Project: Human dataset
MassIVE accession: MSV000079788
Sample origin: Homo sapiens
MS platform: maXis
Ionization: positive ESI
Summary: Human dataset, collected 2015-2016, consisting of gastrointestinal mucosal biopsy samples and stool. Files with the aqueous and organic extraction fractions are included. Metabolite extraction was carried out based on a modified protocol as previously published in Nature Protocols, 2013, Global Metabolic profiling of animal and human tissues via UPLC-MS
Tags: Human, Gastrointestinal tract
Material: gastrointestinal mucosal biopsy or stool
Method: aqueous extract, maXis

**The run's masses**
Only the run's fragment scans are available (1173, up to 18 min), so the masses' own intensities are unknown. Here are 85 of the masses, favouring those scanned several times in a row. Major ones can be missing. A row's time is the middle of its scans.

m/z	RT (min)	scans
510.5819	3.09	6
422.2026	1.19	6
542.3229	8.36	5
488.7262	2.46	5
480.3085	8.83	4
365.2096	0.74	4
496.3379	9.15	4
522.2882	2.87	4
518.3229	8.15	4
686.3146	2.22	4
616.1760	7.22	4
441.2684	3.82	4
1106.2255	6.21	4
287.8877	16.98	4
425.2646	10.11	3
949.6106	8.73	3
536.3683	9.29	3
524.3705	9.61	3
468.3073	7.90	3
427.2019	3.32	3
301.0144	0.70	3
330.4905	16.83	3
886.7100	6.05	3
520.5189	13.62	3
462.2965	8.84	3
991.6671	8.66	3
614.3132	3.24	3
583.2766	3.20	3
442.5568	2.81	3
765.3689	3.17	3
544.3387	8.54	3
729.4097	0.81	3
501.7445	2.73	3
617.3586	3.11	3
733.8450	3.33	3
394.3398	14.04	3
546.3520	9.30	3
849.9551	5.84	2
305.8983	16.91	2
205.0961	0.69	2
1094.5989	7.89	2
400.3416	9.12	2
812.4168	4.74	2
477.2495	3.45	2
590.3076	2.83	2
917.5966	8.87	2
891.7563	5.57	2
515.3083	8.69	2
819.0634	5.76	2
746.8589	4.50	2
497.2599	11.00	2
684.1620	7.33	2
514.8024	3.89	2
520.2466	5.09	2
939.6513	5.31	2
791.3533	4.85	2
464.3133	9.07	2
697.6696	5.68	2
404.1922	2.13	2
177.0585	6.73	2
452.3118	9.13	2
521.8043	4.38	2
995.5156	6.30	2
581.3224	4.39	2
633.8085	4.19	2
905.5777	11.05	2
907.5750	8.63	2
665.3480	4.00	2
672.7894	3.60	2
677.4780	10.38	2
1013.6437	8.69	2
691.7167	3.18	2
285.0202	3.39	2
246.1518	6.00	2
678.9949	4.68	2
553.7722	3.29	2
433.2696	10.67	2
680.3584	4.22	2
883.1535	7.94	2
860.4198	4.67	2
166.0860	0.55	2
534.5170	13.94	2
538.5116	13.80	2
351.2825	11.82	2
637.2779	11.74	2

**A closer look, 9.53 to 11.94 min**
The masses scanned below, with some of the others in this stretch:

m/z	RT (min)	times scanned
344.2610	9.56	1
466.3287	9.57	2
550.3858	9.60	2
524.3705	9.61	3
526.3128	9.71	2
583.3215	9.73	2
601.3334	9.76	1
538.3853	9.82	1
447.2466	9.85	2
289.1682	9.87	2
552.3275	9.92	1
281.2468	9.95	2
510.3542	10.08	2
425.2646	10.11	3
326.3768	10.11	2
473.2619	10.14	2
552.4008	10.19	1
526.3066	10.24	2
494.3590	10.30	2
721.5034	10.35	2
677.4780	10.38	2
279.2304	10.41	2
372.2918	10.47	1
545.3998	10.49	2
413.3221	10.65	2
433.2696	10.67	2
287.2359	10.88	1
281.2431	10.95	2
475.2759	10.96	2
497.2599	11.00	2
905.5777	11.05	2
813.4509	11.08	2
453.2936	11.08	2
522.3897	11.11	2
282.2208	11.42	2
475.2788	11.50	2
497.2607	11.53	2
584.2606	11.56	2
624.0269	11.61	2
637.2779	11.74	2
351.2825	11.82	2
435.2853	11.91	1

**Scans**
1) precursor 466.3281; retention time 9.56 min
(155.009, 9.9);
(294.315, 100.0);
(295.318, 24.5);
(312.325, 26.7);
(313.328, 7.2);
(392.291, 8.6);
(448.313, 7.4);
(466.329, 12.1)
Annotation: Likely formula C23H48NO6P ([M+H]+, ion C23H49NO6P+).
Possible structures for C23H48NO6P [M+H]+ (probability): CCCCCCCCC=CCCCCCCCCNCCOP(=O)(O)OCC(O)CO (in silico) 0.09; other 0.91
Fragment ions: 466.329 C23H49NO6P+ precursor; 448.313 C23H47NO5P+; 392.291 C20H43NO4P+; 312.325 C20H42NO+; 294.315 C20H40N+; 155.009 C3H8O5P+

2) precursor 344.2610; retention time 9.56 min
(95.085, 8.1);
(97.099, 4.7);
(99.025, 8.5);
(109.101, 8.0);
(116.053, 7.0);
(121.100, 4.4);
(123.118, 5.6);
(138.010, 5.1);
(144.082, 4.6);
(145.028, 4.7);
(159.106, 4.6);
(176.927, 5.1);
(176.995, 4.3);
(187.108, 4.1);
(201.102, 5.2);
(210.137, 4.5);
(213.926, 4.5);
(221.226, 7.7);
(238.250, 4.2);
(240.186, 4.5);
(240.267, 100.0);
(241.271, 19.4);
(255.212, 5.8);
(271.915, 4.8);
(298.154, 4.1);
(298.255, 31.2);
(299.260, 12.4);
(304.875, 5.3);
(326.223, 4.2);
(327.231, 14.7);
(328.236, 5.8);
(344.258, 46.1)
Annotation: Likely formula C19H37NO2S ([M+H]+, ion C19H38NO2S+). Class: Carboxylic acids and derivatives.
Possible structures for C19H37NO2S [M+H]+ (probability): CCCCCCCCCCCCCCCC1NC(C(=O)O)CS1 (in silico) 0.21; other 0.79
Fragment ions: 344.258 C19H38NO2S+ precursor; 327.231 C19H35O2S+; 298.255 C18H36NS+; 255.212 C16H31S+; 240.267 C16H34N+; 221.226 C16H29+; 144.082 C7H14NS+; 121.100 C9H13+; 116.053 C5H10NS+; 109.101 C8H13+; 99.025 C5H7S+; 97.099 C7H13+; 95.085 C7H11+

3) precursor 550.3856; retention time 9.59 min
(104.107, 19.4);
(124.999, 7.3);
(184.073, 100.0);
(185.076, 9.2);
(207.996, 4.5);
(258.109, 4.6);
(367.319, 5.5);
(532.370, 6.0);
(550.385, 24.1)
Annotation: LPC 20:1, C28H56NO7P, [M+H]+; lysophosphatidylcholine by its class-specific fragments.
Fragment ions: 550.385 C28H57NO7P+ precursor; 532.370 C28H55NO6P+; 367.319 C23H43O3+; 258.109 C8H21NO6P+; 184.073 C5H15NO4P+; 124.999 C2H6O4P+; 104.107 C5H14NO+

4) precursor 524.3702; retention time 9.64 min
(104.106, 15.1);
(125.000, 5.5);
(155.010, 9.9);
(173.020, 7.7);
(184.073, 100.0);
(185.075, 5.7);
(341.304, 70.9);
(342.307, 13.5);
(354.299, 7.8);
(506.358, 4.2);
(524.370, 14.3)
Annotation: Level 3: LPC 18:0 | C26H54NO7P | [M+H]+.
Fragment ions: 524.370 C26H55NO7P+ precursor; 506.358 C26H53NO6P+; 354.299 C21H40NO3+; 341.304 C21H41O3+; 184.073 C5H15NO4P+; 173.020 C3H10O6P+; 155.010 C3H8O5P+; 125.000 C2H6O4P+; 104.106 C5H14NO+

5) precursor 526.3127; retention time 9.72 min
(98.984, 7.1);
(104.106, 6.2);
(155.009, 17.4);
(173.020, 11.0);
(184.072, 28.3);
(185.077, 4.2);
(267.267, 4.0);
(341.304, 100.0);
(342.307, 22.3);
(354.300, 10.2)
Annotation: [M+H]+ of LPS 18:0, C24H48NO9P.
Fragment ions: 354.300 C21H40NO3+; 341.304 C21H41O3+; 267.267 C18H35O+; 184.072 C5H15NO4P+; 173.020 C3H10O6P+; 155.009 C3H8O5P+; 104.106 C5H14NO+; 98.984 H4O4P+

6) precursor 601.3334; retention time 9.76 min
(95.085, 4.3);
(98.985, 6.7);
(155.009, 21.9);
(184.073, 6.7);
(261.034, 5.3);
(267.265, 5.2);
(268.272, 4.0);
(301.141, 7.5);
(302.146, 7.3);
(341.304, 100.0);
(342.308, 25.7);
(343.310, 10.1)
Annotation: [M+H]+ of LPI 18:0, C27H53O12P.
Fragment ions: 341.304 C21H41O3+; 267.265 C18H35O+; 155.009 C3H8O5P+; 98.985 H4O4P+; 95.085 C7H11+

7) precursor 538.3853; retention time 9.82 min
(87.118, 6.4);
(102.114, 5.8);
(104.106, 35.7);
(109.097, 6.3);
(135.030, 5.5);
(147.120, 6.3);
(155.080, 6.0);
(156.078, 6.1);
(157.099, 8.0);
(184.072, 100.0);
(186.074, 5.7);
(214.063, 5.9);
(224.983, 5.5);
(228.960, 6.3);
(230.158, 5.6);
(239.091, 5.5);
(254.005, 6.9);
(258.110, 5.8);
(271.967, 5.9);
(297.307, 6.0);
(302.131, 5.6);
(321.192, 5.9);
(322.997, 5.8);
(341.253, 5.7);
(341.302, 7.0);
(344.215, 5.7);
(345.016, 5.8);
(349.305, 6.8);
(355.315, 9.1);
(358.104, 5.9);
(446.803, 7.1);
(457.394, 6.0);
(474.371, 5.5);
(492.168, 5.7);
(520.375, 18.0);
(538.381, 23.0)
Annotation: [M+H]+ of LPC 19:0, C27H56NO7P (rule-based lipid annotation).
Fragment ions: 538.381 C27H57NO7P+ precursor; 520.375 C27H55NO6P+; 474.371 C26H53NO4P+; 341.302 C21H41O3+; 184.072 C5H15NO4P+; 156.078 C4H15NO3P+; 104.106 C5H14NO+

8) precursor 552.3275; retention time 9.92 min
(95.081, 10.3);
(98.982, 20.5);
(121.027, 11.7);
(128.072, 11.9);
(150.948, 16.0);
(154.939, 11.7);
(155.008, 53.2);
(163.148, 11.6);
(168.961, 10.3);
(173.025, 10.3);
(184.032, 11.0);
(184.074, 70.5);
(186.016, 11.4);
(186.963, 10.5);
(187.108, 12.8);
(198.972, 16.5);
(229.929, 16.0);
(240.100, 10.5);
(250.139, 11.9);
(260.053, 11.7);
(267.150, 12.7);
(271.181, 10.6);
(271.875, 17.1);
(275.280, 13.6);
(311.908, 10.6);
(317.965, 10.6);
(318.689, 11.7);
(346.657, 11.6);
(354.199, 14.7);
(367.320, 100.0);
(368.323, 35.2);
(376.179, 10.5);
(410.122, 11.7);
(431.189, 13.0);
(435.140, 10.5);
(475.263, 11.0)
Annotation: Tentative composition C26H51NO9P+.

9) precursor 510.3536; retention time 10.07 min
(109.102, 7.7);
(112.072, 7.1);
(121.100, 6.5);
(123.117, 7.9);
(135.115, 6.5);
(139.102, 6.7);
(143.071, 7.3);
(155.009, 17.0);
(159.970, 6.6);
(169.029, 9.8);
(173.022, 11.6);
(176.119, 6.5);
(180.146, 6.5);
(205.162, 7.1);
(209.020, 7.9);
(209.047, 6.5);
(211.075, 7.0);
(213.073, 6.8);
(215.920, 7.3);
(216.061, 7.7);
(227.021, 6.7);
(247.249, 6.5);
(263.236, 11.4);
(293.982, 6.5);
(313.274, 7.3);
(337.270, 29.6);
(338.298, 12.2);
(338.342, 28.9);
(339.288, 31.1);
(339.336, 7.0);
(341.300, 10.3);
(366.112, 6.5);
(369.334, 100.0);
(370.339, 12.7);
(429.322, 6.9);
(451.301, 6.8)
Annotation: [M+H]+ of LPE 20:0, C25H52NO7P (rule-based lipid annotation).
Fragment ions: 369.334 C23H45O3+; 339.288 C21H39O3+; 338.342 C22H44NO+; 313.274 C19H37O3+; 263.236 C18H31O+; 216.061 C5H15NO6P+; 209.020 C6H10O6P+; 155.009 C3H8O5P+; 143.071 C7H11O3+; 135.115 C10H15+; 123.117 C9H15+; 121.100 C9H13+; 109.102 C8H13+

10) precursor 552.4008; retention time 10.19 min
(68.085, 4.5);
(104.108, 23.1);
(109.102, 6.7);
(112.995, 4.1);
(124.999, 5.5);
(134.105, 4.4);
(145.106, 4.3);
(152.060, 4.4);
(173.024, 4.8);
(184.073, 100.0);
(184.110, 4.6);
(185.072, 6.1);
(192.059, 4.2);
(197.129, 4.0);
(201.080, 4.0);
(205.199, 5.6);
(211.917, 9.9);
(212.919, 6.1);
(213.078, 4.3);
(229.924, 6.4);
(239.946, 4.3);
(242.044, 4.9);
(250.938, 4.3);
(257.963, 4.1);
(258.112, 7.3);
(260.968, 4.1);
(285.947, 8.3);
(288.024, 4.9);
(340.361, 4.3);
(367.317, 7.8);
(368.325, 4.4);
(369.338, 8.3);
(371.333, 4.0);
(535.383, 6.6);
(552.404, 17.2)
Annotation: LPC 20:0, C28H58NO7P, [M+H]+; lysophosphatidylcholine by its class-specific fragments.
Fragment ions: 552.404 C28H59NO7P+ precursor; 371.333 C26H43O+; 369.338 C23H45O3+; 367.317 C23H43O3+; 197.129 C8H22O3P+; 184.073 C5H15NO4P+; 124.999 C2H6O4P+; 109.102 C8H13+; 104.108 C5H14NO+

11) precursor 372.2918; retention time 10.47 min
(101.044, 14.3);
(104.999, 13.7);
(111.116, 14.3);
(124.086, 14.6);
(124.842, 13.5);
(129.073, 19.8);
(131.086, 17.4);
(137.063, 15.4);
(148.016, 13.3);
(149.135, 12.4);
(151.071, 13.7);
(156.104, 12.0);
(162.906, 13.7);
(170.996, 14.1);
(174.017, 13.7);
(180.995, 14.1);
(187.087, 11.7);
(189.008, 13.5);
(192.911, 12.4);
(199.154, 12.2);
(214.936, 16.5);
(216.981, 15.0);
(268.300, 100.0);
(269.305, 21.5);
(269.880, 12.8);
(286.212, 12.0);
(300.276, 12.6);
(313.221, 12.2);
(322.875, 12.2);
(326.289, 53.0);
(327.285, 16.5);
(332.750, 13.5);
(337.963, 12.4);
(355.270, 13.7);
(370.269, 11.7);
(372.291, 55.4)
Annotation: Formula candidates: C21H42NO2S+ 0.51. If right, neutral C21H41NO2S, [M+H]+. Under C21H42NO2S+: assigned ions: 326.289 C20H40NS+, 313.221 C18H33O2S+, 268.300 C18H38N+, 137.063 C5H13O2S+, 131.086 C10H11+, 129.073 C7H13S+, 111.116 C8H15+, 104.999 C3H5O2S+.

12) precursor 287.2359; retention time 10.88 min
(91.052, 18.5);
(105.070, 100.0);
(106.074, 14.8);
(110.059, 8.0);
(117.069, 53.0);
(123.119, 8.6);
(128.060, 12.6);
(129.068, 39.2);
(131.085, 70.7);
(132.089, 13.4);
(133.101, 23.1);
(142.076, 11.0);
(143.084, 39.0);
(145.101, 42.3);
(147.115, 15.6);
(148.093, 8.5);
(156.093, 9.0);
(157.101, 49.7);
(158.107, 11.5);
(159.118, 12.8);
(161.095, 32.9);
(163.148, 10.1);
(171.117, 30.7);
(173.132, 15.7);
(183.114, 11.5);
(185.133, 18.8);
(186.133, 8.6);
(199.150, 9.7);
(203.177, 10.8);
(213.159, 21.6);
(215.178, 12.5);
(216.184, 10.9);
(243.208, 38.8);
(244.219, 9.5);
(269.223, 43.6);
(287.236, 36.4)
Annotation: The ion is C20H31O+.
Fragment ions: 287.236 C20H31O+ precursor; 269.223 C20H29+; 243.208 C18H27+; 215.178 C16H23+; 203.177 C15H23+; 185.133 C14H17+; 173.132 C13H17+; 171.117 C13H15+; 163.148 C12H19+; 161.095 C11H13O+; 159.118 C12H15+; 157.101 C12H13+; 145.101 C11H13+; 143.084 C11H11+; 133.101 C10H13+; 131.085 C10H11+; 129.068 C10H9+; 117.069 C9H9+; 105.070 C8H9+

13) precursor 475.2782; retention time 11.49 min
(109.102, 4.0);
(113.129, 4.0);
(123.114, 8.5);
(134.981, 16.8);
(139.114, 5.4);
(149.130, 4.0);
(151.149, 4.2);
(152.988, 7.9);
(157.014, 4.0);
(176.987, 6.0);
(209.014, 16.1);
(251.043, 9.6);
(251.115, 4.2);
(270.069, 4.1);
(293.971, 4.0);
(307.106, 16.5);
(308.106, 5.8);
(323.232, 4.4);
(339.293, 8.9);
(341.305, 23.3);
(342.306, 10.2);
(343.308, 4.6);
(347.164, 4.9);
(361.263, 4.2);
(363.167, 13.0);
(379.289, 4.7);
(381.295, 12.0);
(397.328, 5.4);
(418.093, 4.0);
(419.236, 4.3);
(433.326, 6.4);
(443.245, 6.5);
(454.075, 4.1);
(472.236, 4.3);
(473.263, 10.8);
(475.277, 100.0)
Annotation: Likely formula C22H45O7P ([M+Na]+, ion C22H45NaO7P+).

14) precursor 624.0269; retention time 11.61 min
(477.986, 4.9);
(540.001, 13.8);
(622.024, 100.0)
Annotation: Reads as inorganic or metal-containing ion. A better scan would help confirm this.

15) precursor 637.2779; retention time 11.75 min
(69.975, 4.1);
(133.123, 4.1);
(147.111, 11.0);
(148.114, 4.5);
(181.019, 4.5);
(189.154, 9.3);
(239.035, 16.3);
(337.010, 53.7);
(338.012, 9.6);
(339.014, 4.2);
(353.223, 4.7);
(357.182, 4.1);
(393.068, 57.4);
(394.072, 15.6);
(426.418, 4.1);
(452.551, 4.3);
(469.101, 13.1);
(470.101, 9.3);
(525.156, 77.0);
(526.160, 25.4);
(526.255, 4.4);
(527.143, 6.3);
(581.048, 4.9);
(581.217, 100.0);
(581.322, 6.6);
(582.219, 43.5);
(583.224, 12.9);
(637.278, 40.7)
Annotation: Losses from the precursor: C4H8 to 581.217. Fragments with one fitting formula: 147.111 C6H15N2O2+.

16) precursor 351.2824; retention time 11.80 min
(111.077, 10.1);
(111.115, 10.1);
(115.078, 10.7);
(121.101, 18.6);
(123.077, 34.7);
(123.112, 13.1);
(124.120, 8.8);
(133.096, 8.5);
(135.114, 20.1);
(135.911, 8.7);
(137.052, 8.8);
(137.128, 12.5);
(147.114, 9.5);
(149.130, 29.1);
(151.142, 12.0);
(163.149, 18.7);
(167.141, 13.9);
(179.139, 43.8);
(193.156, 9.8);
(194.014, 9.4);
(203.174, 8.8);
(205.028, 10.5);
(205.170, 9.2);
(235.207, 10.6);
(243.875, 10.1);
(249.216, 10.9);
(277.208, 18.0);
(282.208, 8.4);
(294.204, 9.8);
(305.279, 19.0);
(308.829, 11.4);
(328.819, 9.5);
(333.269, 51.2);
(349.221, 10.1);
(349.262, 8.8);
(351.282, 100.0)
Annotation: Losses from the precursor: CH2O2 to 305.279. Fragments with one fitting formula: 163.149 C12H19+, 121.101 C9H13+.

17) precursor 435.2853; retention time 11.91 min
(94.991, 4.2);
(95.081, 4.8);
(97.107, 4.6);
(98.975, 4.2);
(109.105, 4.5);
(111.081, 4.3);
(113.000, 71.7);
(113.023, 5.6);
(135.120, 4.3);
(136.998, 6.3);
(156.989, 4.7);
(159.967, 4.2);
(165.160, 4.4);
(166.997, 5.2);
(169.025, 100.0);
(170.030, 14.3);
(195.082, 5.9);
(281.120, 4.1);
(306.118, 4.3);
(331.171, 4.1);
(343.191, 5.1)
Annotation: Tentative composition C22H44O6P+. A better scan would help confirm this.
Possible structures (probability): CCCCCCCCCCCCCCCCCC(=O)OCC(O)COP(=O)(O)OC as [M+H-H2O]+ 0.07; (4-octadecanoyloxy-3-oxobutyl)phosphonic acid, CCCCCCCCCCCCCCCCCC(=O)OCC(=O)CCP(=O)(O)O as [M+H]+ 0.06; other 0.87
Fragment ions: 169.025 C4H10O5P+; 156.989 C2H6O6P+; 136.998 C3H6O4P+; 113.023 C5H5O3+; 113.000 CH6O4P+; 111.081 C7H11O+

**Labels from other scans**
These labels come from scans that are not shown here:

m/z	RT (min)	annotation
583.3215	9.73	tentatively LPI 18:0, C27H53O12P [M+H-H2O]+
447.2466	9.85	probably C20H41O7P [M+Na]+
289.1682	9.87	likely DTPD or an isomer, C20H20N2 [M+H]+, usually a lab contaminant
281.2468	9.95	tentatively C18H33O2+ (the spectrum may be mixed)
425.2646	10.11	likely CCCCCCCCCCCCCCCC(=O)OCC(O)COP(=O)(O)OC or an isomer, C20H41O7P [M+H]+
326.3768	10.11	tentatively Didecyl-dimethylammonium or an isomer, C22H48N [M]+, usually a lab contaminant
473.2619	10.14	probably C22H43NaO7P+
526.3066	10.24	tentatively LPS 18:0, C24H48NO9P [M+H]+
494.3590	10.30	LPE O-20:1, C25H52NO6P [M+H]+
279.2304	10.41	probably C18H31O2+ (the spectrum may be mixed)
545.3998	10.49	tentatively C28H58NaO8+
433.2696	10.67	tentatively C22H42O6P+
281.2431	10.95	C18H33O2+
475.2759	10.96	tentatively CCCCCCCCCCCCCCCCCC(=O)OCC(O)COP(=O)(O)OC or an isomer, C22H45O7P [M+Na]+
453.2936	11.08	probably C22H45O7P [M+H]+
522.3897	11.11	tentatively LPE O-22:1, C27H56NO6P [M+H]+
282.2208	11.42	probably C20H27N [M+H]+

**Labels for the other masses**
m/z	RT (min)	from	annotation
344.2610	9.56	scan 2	probably C19H37NO2S [M+H]+
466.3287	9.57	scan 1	probably C23H48NO6P [M+H]+
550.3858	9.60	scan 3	LPC 20:1, C28H56NO7P [M+H]+
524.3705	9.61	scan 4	LPC 18:0, C26H54NO7P [M+H]+
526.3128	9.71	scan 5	LPS 18:0, C24H48NO9P [M+H]+
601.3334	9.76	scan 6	LPI 18:0, C27H53O12P [M+H]+
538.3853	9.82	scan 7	LPC 19:0, C27H56NO7P [M+H]+
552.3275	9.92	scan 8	tentatively C26H51NO9P+
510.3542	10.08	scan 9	LPE 20:0, C25H52NO7P [M+H]+
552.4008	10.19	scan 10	LPC 20:0, C28H58NO7P [M+H]+
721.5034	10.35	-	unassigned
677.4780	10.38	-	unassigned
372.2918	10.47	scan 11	unassigned
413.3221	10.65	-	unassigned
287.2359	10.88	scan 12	C20H31O+
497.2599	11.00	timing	probably [M+2Na-H]+ of the molecule that gives 475.2759 (tentatively CCCCCCCCCCCCCCCCCC(=O)OCC(O)COP(=O)(O)OC or an isomer)
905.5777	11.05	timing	probably [2M+H]+ of the molecule that gives 453.2936 (C22H45O7P)
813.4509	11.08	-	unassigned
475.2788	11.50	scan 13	probably C22H45O7P [M+Na]+
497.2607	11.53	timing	probably [M+2Na-H]+ of the molecule that gives 475.2788 (C22H45O7P)
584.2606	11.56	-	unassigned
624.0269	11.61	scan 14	probably an inorganic or metal-containing ion
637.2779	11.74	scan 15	unassigned
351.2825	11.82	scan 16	unassigned
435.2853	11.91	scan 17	tentatively C22H44O6P+

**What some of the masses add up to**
- At 10.96 min, 2 masses probably come from one molecule, tentatively CCCCCCCCCCCCCCCCCC(=O)OCC(O)COP(=O)(O)OC or an isomer (C22H45O7P): 475.2759 [M+Na]+ and 497.2599 [M+2Na-H]+.
- At 11.08 min, 2 masses probably come from one molecule, C22H45O7P: 453.2936 [M+H]+ and 905.5777 [2M+H]+.
- At 11.50 min, 2 masses probably come from one molecule, C22H45O7P: 475.2788 [M+Na]+ and 497.2607 [M+2Na-H]+.